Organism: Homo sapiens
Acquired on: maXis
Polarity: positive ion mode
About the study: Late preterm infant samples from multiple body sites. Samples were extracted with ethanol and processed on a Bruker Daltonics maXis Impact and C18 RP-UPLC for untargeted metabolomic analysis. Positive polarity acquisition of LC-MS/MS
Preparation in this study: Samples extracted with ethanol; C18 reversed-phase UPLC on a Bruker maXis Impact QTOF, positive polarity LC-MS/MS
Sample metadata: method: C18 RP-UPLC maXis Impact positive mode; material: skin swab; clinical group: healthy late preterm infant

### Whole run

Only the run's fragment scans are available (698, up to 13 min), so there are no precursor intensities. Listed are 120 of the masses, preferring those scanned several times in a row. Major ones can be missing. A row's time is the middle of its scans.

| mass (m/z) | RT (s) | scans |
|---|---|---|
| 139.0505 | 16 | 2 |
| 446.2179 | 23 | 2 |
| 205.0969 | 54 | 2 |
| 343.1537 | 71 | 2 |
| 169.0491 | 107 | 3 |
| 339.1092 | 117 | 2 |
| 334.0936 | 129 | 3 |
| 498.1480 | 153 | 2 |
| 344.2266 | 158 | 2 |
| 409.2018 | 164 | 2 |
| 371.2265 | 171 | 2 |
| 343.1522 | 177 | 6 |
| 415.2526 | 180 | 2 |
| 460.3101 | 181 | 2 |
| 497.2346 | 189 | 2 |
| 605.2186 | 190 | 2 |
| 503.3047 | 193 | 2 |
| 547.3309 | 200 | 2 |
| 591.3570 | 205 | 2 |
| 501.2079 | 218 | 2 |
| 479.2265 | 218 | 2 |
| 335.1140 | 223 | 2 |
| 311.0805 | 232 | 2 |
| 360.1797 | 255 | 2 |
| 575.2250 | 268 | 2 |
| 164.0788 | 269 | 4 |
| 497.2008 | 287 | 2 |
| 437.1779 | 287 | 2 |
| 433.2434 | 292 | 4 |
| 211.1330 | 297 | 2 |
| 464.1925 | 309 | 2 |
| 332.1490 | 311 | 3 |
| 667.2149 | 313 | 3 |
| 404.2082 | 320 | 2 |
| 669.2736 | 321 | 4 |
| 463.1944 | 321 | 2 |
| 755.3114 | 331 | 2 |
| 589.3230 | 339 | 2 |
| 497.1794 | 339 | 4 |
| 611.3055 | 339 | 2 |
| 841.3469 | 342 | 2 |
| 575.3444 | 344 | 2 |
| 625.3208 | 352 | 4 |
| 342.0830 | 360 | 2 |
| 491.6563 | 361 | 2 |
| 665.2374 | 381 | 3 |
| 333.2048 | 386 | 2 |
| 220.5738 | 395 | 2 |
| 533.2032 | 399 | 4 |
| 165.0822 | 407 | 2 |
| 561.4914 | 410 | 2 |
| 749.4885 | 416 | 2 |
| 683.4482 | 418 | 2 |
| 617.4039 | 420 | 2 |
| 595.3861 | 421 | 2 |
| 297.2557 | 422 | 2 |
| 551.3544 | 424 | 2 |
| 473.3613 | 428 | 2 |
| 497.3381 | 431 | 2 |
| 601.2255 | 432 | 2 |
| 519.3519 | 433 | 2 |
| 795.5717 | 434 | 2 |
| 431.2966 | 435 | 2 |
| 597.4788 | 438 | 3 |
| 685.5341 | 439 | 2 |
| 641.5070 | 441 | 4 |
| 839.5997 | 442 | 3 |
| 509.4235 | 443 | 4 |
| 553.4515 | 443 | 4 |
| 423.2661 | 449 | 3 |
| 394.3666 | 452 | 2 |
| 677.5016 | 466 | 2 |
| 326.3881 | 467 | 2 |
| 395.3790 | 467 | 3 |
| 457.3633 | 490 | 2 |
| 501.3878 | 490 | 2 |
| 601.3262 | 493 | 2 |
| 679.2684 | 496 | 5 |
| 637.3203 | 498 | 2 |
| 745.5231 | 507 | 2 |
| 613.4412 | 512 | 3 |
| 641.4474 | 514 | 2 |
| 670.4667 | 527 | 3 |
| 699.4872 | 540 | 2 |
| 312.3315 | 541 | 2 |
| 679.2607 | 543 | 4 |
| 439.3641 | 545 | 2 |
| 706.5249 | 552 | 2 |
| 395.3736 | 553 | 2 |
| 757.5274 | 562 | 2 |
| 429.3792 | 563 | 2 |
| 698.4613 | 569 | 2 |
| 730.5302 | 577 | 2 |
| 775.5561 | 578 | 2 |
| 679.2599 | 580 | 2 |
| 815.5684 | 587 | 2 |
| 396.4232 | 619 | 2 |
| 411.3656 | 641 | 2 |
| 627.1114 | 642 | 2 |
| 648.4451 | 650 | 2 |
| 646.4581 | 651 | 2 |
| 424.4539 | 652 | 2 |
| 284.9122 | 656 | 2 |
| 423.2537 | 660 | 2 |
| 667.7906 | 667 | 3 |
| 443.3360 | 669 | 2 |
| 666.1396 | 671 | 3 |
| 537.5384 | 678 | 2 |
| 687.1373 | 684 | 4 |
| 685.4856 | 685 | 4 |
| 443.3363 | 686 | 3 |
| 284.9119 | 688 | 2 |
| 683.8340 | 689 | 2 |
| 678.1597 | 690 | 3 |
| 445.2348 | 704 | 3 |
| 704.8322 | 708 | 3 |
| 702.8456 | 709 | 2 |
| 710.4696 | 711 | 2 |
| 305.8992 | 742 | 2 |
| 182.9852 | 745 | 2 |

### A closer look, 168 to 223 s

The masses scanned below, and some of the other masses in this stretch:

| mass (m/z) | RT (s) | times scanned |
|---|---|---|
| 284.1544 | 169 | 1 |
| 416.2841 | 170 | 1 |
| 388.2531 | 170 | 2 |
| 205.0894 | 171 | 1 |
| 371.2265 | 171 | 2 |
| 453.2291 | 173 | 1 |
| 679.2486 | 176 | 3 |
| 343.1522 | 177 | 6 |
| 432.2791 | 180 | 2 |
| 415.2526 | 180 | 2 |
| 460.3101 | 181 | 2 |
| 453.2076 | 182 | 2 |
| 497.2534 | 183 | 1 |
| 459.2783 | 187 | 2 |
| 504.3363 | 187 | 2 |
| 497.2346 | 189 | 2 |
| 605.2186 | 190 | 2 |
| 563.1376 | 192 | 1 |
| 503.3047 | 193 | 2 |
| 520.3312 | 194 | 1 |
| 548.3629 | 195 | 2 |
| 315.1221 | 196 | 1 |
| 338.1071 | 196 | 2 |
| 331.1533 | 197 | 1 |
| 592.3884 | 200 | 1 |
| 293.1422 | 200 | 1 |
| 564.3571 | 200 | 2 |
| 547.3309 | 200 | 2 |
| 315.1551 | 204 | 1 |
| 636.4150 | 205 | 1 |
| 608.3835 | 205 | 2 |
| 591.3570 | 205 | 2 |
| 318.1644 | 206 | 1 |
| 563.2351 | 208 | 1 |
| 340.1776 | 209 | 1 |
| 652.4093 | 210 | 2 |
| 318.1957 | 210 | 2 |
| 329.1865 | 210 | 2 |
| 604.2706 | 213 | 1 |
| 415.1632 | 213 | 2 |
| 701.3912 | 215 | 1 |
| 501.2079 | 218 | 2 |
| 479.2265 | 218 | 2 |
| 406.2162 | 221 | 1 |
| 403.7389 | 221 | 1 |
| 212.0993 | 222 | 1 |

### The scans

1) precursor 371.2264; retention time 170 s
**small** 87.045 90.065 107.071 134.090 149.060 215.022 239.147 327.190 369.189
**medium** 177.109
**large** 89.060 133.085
[M+H]+ of C16H34O9: Octaethylene glycol, OCCOCCOCCOCCOCCOCCOCCOCCO.
Peak assignments:
  89.060 C4H9O2+ (*CCOCCO)
  133.085 C6H13O3+ (*CCOCCOCCO)
Candidates for C16H34O9 [M+H]+, with the chance of each:
  Octaethylene glycol, OCCOCCOCCOCCOCCOCCOCCOCCO (0.92)
  none of these (0.08)

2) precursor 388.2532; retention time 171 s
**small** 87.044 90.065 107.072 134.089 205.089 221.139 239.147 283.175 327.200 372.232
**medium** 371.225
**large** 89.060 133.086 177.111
Comes out with scan 1, and together they fit one molecule, C16H34O9, as [M+H]+ there and [M+NH4]+ here. Likely Octaethylene glycol, OCCOCCOCCOCCOCCOCCOCCOCCO (C16H34O9, [M+NH4]+).
Peak assignments:
  89.060 C4H9O2+ (*CCOCCO)
  133.086 C6H13O3+ (*CCOCCOCCO)
  177.111 C8H17O4+ (*CCOCCOCCOCCO)
  327.200 C14H31O8+ (*OCCOCCOCCOCCOCCOCCOCCO)
  371.225 C16H35O9+ (loss of NH3)
Candidates for C16H34O9 [M+NH4]+, with the chance of each:
  Octaethylene glycol, OCCOCCOCCOCCOCCOCCOCCOCCO (0.89)
  none of these (0.11)

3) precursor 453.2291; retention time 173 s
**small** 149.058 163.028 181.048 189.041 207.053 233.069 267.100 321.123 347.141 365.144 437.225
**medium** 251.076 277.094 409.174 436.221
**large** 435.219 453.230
Ion formula probably C19H34N4NaO7+. Another ion of the same compound would help confirm this.
Peak assignments:
  251.076 C8H12N4NaO4+
  277.094 C10H14N4NaO4+
  365.144 C14H22N4NaO6+ (loss of C5H12O)
  409.174 C16H26N4NaO7+ (loss of C3H8)
  435.219 C19H32N4NaO6+ (loss of H2O)
  453.230 C19H34N4NaO7+ (precursor)

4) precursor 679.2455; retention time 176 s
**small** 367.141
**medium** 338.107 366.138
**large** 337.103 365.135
Tentative formulas, best first: C29H43O18+, score 0.35.

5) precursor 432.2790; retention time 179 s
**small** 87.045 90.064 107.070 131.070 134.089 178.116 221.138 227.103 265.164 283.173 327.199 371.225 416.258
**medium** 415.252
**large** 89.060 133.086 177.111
Likely Nonaethylene glycol, OCCOCCOCCOCCOCCOCCOCCOCCOCCO (C18H38O10, [M+NH4]+).
Peak assignments:
  89.060 C4H9O2+ (*CCOCCO)
  133.086 C6H13O3+ (*CCOCCOCCO)
  177.111 C8H17O4+ (*CCOCCOCCOCCO)
  221.138 C10H21O5+ (*CCOCCOCCOCCOCCO)
  415.252 C18H39O10+ (loss of NH3)
Candidates for C18H38O10 [M+NH4]+, with the chance of each:
  Nonaethylene glycol, OCCOCCOCCOCCOCCOCCOCCOCCOCCO (0.87)
  none of these (0.13)

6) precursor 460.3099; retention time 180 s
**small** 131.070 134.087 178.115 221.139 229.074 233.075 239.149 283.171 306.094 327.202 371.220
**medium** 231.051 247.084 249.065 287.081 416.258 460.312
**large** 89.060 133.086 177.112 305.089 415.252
Ion C20H46NO10+, likely [M+NH4]+ of C20H42O10; structure open. Likely class: Organooxygen compounds.
Peak assignments:
  89.060 C4H9O2+
  131.070 C6H11O3+
  133.086 C6H13O3+
  177.112 C8H17O4+
  221.139 C10H21O5+
  239.149 C10H23O6+
  327.202 C14H31O8+
  415.252 C18H39O10+ (loss of C2H7N)
  460.312 C20H46NO10+ (precursor)
Candidates for C20H42O10 [M+NH4]+, with the chance of each:
  PEG-10EO, CCOCCOCCOCCOCCOCCOCCOCCOCCOCCO (0.13)
  CCC(O)COCCOCCOCCOCCOCCOCCOCCOCCO (0.05)
  none of these (0.82)

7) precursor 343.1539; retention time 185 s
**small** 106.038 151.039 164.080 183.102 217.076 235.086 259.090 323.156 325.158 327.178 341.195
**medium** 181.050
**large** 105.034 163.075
Tentatively Di(propylene glycol) dibenzoate, CC(COCC(C)OC(=O)c1ccccc1)OC(=O)c1ccccc1 (C20H22O5, [M+H]+). Likely class: Benzene and substituted derivatives.
Peak assignments:
  105.034 C7H5O+
  151.039 C8H7O3+
  163.075 C10H11O2+
  181.050 C9H9O4+
  183.102 C10H15O3+
Candidates for C20H22O5 [M+H]+, with the chance of each:
  Di(propylene glycol) dibenzoate, CC(COCC(C)OC(=O)c1ccccc1)OC(=O)c1ccccc1 (0.59)
  2-(2-benzoyloxypropoxy)propyl benzoate, CC(COC(=O)c1ccccc1)OCC(C)OC(=O)c1ccccc1 (0.11)
  3-(3-benzoyloxypropoxy)propyl benzoate, O=C(OCCCOCCCOC(=O)c1ccccc1)c1ccccc1 (0.10)
  2-(1-benzoyloxypropan-2-yloxy)propyl benzoate, CC(COC(=O)c1ccccc1)OC(C)COC(=O)c1ccccc1 (0.09)
  none of these (0.11)

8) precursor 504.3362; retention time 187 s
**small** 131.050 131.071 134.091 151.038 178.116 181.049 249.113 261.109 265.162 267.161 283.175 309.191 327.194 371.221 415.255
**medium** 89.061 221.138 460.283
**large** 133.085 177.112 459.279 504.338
Ion formula probably C22H50NO11+.
Peak assignments:
  89.061 C4H9O2+
  133.085 C6H13O3+
  177.112 C8H17O4+
  181.049 C9H9O4+
  221.138 C10H21O5+
  265.162 C19H21O+
  267.161 C15H23O4+
  415.255 C18H39O10+ (loss of C4H11NO)
  459.279 C20H43O11+ (loss of C2H7N)
  504.338 C22H50NO11+ (precursor)

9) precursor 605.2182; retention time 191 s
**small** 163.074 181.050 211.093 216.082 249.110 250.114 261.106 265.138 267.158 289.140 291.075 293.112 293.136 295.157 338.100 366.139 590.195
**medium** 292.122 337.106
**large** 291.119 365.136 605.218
[M+Na]+ of C28H38O13; probably Lyoniresinol 9'-glucoside, COc1cc(C2c3c(cc(OC)c(O)c3OC)CC(CO)C2COC2OC(CO)C(O)C(O)C2O)cc(OC)c1O or a near isomer.
Peak assignments:
  181.050 C9H9O4+
  291.075 C11H15O9+
  337.106 C18H18NaO5+
  365.136 C20H22NaO5+
  605.218 C28H38NaO13+ (precursor)

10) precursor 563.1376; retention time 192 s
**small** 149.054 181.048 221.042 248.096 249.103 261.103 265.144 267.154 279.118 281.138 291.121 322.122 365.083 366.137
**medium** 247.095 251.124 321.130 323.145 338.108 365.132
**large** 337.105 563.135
Tentatively COc1cc(C(=O)OCC2OC(Oc3c(OC)cc(C(=O)O)cc3OC)C(O)C(O)C2O)cc(OC)c1O or a related isomer (C24H28O14, [M+Na]+). Likely class: Tannins.
Peak assignments:
  251.124 C12H20NaO4+
  321.130 C15H22NaO6+
  563.135 C24H28NaO14+ (precursor)
Candidates for C24H28O14 [M+Na]+, with the chance of each:
  COc1cc(C(=O)OCC2OC(Oc3c(OC)cc(C(=O)O)cc3OC)C(O)C(O)C2O)cc(OC)c1O (0.24)
  COc1cc(C(=O)OCC2OC(OC(=O)c3cc(OC)c(O)c(OC)c3)C(O)C(O)C2O)cc(OC)c1O (0.22)
  none of these (0.54)

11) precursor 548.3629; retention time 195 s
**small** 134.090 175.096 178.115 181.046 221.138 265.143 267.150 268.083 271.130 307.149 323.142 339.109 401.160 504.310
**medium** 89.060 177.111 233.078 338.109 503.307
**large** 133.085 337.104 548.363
Ion formula C24H54NO12+; adduct and structure open. This scan alone may not settle the call.

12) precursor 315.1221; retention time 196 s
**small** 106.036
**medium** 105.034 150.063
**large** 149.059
Tentatively Diethylene glycol dibenzoate, O=C(OCCOCCOC(=O)c1ccccc1)c1ccccc1 or a related isomer (C18H18O5, [M+H]+). This scan alone may not settle the call.
Peak assignments:
  105.034 C7H5O+
  149.059 C9H9O2+
Candidates for C18H18O5 [M+H]+, with the chance of each:
  Diethylene glycol dibenzoate, O=C(OCCOCCOC(=O)c1ccccc1)c1ccccc1 (0.28)
  COc1ccc2c(c1)OC1c3cc(OC)c(OC)cc3OCC21 (0.03)
  none of these (0.69)

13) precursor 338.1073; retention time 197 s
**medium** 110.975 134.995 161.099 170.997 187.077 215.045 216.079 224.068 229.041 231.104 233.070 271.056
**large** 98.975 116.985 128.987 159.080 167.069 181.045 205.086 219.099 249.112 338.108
Likely calcium adduct ion: CaC12H26O6S+.

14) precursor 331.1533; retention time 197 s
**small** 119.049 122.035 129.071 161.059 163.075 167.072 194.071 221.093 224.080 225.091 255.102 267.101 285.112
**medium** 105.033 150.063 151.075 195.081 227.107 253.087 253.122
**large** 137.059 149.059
Ion C19H23O5+, likely [M+H]+ of C19H22O5; structure open.
Peak assignments:
  105.033 C7H5O+
  119.049 C8H7O+
  129.071 C10H9+
  137.059 C8H9O2+
  149.059 C9H9O2+
  151.075 C9H11O2+
  161.059 C10H9O2+
  163.075 C10H11O2+
  167.072 C9H11O3+
  195.081 C14H11O+
  225.091 C15H13O2+
  227.107 C15H15O2+
  253.087 C16H13O3+
  253.122 C17H17O2+ (loss of C2H6O3)
  255.102 C16H15O3+ (loss of C3H8O2)
  267.101 C17H15O3+
  285.112 C17H17O4+ (loss of C2H6O)

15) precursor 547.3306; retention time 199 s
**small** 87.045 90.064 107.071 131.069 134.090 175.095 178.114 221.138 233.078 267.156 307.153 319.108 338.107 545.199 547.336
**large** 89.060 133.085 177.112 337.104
Likely dodecaethylene glycol, OCCOCCOCCOCCOCCOCCOCCOCCOCCOCCOCCOCCO (C24H50O13, [M+H]+).
Peak assignments:
  87.045 C4H7O2+
  89.060 C4H9O2+ (*CCOCCO)
  131.069 C6H11O3+
  133.085 C6H13O3+ (*CCOCCOCCO)
  177.112 C8H17O4+ (*CCOCCOCCOCCO)
  221.138 C10H21O5+ (*CCOCCOCCOCCOCCO)
  547.336 C24H51O13+ (precursor)
Candidates for C24H50O13 [M+H]+, with the chance of each:
  dodecaethylene glycol, OCCOCCOCCOCCOCCOCCOCCOCCOCCOCCOCCOCCO (0.78)
  none of these (0.22)

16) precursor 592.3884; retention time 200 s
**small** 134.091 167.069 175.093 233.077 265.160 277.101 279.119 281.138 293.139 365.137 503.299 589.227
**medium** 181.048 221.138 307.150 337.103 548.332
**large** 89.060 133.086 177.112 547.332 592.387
Ion C26H58NO13+, likely [M+NH4]+ of C26H54O13; structure open. Likely class: Organooxygen compounds.
Peak assignments:
  89.060 C4H9O2+
  133.086 C6H13O3+
  167.069 C9H11O3+
  177.112 C8H17O4+
  181.048 C9H9O4+
  221.138 C10H21O5+
  265.160 C19H21O+
  281.138 C15H21O5+
  293.139 C16H21O5+
  547.332 C24H51O13+ (loss of C2H7N)
  592.387 C26H58NO13+ (precursor)

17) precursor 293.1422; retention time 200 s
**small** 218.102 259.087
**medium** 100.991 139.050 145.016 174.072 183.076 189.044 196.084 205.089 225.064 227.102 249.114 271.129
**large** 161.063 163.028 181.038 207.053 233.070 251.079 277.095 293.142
Likely calcium adduct ion: CaC15H25O3+.

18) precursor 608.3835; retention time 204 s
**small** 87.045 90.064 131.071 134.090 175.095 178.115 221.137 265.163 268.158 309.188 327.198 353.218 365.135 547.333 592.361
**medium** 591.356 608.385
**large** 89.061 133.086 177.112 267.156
Likely HO-PEG13-OH, OCCOCCOCCOCCOCCOCCOCCOCCOCCOCCOCCOCCOCCO (C26H54O14, [M+NH4]+). Likely class: Organooxygen compounds.
Peak assignments:
  89.061 C4H9O2+ (*CCOCCO)
  133.086 C6H13O3+ (*CCOCCOCCO)
  175.095 C8H15O4+
  177.112 C8H17O4+ (*CCOCCOCCOCCO)
  221.137 C10H21O5+ (*CCOCCOCCOCCOCCO)
  265.163 C12H25O6+ (*CCOCCOCCOCCOCCOCCO)
  591.356 C26H55O14+ (loss of NH3)
  608.385 C26H58NO14+ (precursor)
Candidates for C26H54O14 [M+NH4]+, with the chance of each:
  HO-PEG13-OH, OCCOCCOCCOCCOCCOCCOCCOCCOCCOCCOCCOCCOCCO (0.72)
  none of these (0.28)

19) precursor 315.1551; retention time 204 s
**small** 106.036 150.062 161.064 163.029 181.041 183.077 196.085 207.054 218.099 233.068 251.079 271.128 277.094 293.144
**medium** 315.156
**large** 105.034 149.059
Ion formula probably C17H24NaO4+.
Peak assignments:
  105.034 C7H5O+
  315.156 C17H24NaO4+ (precursor)
Candidates for C17H24O4 [M+Na]+, with the chance of each:
  2-octanoyloxyethyl benzoate, CCCCCCCC(=O)OCCOC(=O)c1ccccc1 (0.19)
  2-(2-ethylhexanoyloxy)ethyl benzoate, CCCCC(CC)C(=O)OCCOC(=O)c1ccccc1 (0.06)
  none of these (0.75)

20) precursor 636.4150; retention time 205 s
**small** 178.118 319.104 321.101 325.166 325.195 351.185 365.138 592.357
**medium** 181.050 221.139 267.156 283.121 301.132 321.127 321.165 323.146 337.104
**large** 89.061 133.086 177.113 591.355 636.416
Ion formula probably C28H62NO14+. This scan alone may not settle the call.
Peak assignments:
  89.061 C4H9O2+
  133.086 C6H13O3+
  177.113 C8H17O4+
  181.050 C9H9O4+
  221.139 C10H21O5+
  319.104 C13H19O9+
  321.101 C9H21O12+
  325.166 C17H25O6+
  325.195 C25H25+
  591.355 C26H55O14+ (loss of C2H7N)
  636.416 C28H62NO14+ (precursor)
Candidates for C28H58O14 [M+NH4]+, with the chance of each:
  CCOCCOCCOCCOCCOCCOCCOCCOCCOCCOCCOCCOCCOCCO (0.28)
  none of these (0.72)

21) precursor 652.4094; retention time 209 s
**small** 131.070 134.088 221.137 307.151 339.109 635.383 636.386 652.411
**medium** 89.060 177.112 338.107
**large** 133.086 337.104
Ion formula probably C28H62NO15+.

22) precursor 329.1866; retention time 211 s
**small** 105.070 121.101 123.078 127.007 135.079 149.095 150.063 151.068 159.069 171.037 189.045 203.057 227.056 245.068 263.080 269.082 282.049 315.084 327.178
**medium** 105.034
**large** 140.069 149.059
Ion formula probably C19H25N2O3+.
Peak assignments:
  105.034 C7H5O+
  135.079 C9H11O+
  140.069 C7H10NO2+
  149.059 C9H9O2+

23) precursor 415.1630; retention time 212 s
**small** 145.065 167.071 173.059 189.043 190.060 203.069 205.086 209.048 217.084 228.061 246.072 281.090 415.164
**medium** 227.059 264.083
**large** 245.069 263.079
Ion formula probably C19H27O10+. May be an in-source fragment. Much of the strong signal is not assigned to this ion.

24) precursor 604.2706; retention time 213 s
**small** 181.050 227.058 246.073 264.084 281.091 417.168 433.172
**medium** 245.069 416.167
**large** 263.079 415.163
Ion C30H39N5NaO7+, likely [M+Na]+ of C30H39N5O7; structure open. Another ion of the same compound would help confirm this.

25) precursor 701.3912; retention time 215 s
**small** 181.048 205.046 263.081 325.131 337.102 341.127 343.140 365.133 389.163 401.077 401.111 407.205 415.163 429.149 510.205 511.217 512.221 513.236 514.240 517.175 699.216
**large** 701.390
Ion formula probably C30H62NaO16+. Another ion of the same compound would help confirm this.

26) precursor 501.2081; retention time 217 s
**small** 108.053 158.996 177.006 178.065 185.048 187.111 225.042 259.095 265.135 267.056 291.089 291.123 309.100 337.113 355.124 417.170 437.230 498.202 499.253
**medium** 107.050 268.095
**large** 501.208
Ion C25H34NaO9+, likely [M+Na]+ of C25H34O9; structure open.
Peak assignments:
  107.050 C7H7O+
  225.042 C10H9O6+
  291.089 C15H15O6+
  309.100 C15H17O7+
  501.208 C25H34NaO9+ (precursor)
Candidates for C25H34O9 [M+Na]+, with the chance of each:
  OCC1OC(OC(CCc2ccc(O)cc2)CC(O)CCc2ccc(O)cc2)C(O)C(O)C1O (0.51)
  none of these (0.49)

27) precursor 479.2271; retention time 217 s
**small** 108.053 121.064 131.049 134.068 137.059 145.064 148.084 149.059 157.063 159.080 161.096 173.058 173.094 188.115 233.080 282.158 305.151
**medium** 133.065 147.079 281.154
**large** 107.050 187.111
Elutes with scan 26, and together they fit one molecule, C25H34O9, as [M+Na]+ there and [M+H]+ here. Tentatively OCC1OC(OC(CCc2ccc(O)cc2)CC(O)CCc2ccc(O)cc2)C(O)C(O)C1O or a related isomer (C25H34O9, [M+H]+).
Peak assignments:
  107.050 C7H7O+
  133.065 C9H9O+
  145.064 C10H9O+
  147.079 C10H11O+
  149.059 C9H9O2+
  161.096 C11H13O+
  173.058 C11H9O2+
  187.111 C13H15O+
  281.154 C19H21O2+
Candidates for C25H34O9 [M+H]+, with the chance of each:
  OCC1OC(OC(CCc2ccc(O)cc2)CC(O)CCc2ccc(O)cc2)C(O)C(O)C1O (0.32)
  OCC1OC(OC(CCc2ccc(O)cc2)C(O)CCCc2ccc(O)cc2)C(O)C(O)C1O (0.04)
  none of these (0.64)

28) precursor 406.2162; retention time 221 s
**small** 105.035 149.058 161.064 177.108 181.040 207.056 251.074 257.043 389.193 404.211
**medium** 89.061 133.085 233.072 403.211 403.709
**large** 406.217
Precursor loses NH3 to 389.193. Low-mass fragments fit 89.061 C4H9O2+. Commonly read as 89.061 (polyethylene glycol unit), though other structures fit.

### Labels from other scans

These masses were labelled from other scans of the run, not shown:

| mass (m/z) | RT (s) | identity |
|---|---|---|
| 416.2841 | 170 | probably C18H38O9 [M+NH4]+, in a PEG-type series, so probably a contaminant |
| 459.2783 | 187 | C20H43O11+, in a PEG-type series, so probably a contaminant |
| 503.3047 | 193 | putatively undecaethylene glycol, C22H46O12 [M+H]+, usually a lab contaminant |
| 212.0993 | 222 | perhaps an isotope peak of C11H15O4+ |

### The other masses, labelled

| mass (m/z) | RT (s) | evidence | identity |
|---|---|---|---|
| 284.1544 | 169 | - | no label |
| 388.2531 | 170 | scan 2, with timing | probably [M+NH4]+ of the molecule that gives 371.2265 (Octaethylene glycol), usually a lab contaminant |
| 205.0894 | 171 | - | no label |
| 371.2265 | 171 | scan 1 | Octaethylene glycol, C16H34O9 [M+H]+, usually a lab contaminant |
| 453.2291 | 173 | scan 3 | tentatively C19H34N4NaO7+ |
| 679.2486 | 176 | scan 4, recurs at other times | no label (perhaps background, or a peak's tail) |
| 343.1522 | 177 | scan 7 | tentatively Di(propylene glycol) dibenzoate, C20H22O5 [M+H]+, usually a lab contaminant |
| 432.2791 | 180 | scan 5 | likely Nonaethylene glycol, C18H38O10 [M+NH4]+, usually a lab contaminant |
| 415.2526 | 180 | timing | probably [M+H]+ of the molecule that gives 432.2791 (likely Nonaethylene glycol), usually a lab contaminant |
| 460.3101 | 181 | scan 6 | probably C20H42O10 [M+NH4]+, in a PEG-type series, so probably a contaminant |
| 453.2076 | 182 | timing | probably [M+K]+ of the molecule that gives 432.2791 (likely Nonaethylene glycol), usually a lab contaminant |
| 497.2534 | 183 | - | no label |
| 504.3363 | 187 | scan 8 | tentatively C22H50NO11+, in a PEG-type series, so probably a contaminant |
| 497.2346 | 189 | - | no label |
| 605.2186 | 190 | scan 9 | likely Lyoniresinol 9'-glucoside or an isomer, C28H38O13 [M+Na]+ |
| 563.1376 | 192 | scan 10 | tentatively COc1cc(C(=O)OCC2OC(Oc3c(OC)cc(C(=O)O)cc3OC)C(O)C(O)C2O)cc(OC)c1O or an isomer, C24H28O14 [M+Na]+ |
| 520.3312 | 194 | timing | probably [M+NH4]+ of the molecule that gives 503.3047 (putatively undecaethylene glycol), usually a lab contaminant |
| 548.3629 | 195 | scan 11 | probably C24H54NO12+, in a PEG-type series, so probably a contaminant |
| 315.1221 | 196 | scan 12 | tentatively Diethylene glycol dibenzoate or an isomer, C18H18O5 [M+H]+, usually a lab contaminant |
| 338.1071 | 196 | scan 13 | probably a calcium adduct ion |
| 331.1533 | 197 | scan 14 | probably C19H22O5 [M+H]+ |
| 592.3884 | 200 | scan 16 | probably C26H54O13 [M+NH4]+, in a PEG-type series, so probably a contaminant |
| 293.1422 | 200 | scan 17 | probably a calcium adduct ion |
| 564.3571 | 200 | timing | probably [M+NH4]+ of the molecule that gives 547.3309 (likely dodecaethylene glycol), usually a lab contaminant |
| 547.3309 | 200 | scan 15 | likely dodecaethylene glycol, C24H50O13 [M+H]+, usually a lab contaminant |
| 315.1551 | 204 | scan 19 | tentatively C17H24NaO4+ |
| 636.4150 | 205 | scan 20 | tentatively C28H62NO14+, in a PEG-type series, so probably a contaminant |
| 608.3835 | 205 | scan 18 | likely HO-PEG13-OH, C26H54O14 [M+NH4]+, usually a lab contaminant |
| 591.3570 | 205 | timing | probably [M+H]+ of the molecule that gives 608.3835 (likely HO-PEG13-OH), usually a lab contaminant |
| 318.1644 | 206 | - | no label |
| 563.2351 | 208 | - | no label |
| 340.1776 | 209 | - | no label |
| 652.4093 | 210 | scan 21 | tentatively C28H62NO15+ |
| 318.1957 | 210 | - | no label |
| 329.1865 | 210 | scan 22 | tentatively C19H25N2O3+ |
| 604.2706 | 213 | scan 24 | probably C30H39N5O7 [M+Na]+ |
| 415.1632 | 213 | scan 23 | tentatively C19H27O10+ (the spectrum may be mixed) |
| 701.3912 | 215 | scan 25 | tentatively C30H62NaO16+ |
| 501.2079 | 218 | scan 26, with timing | probably [M+Na]+ of the molecule that gives 479.2265 (C25H34O9) |
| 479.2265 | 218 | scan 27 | tentatively OCC1OC(OC(CCc2ccc(O)cc2)CC(O)CCc2ccc(O)cc2)C(O)C(O)C1O or an isomer, C25H34O9 [M+H]+ |
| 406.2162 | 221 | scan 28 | no label |
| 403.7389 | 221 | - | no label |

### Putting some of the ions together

- At 171 s, 2 masses probably come from one molecule, Octaethylene glycol (C16H34O9), usually a lab contaminant: 371.2265 [M+H]+ and 388.2531 [M+NH4]+.
- At 180 s, 3 masses probably come from one molecule, likely Nonaethylene glycol (C18H38O10), usually a lab contaminant: 432.2791 [M+NH4]+, 415.2526 [M+H]+ and 453.2076 [M+K]+.
- At 193 s, 2 masses probably come from one molecule, putatively undecaethylene glycol (C22H46O12), usually a lab contaminant: 503.3047 [M+H]+ and 520.3312 [M+NH4]+.
- At 200 s, 2 masses probably come from one molecule, likely dodecaethylene glycol (C24H50O13), usually a lab contaminant: 547.3309 [M+H]+ and 564.3571 [M+NH4]+.
- At 205 s, 2 masses probably come from one molecule, likely HO-PEG13-OH (C26H54O14), usually a lab contaminant: 608.3835 [M+NH4]+ and 591.3570 [M+H]+.
- At 218 s, 2 masses probably come from one molecule, tentatively OCC1OC(OC(CCc2ccc(O)cc2)CC(O)CCc2ccc(O)cc2)C(O)C(O)C1O or an isomer (C25H34O9): 479.2265 [M+H]+ and 501.2079 [M+Na]+.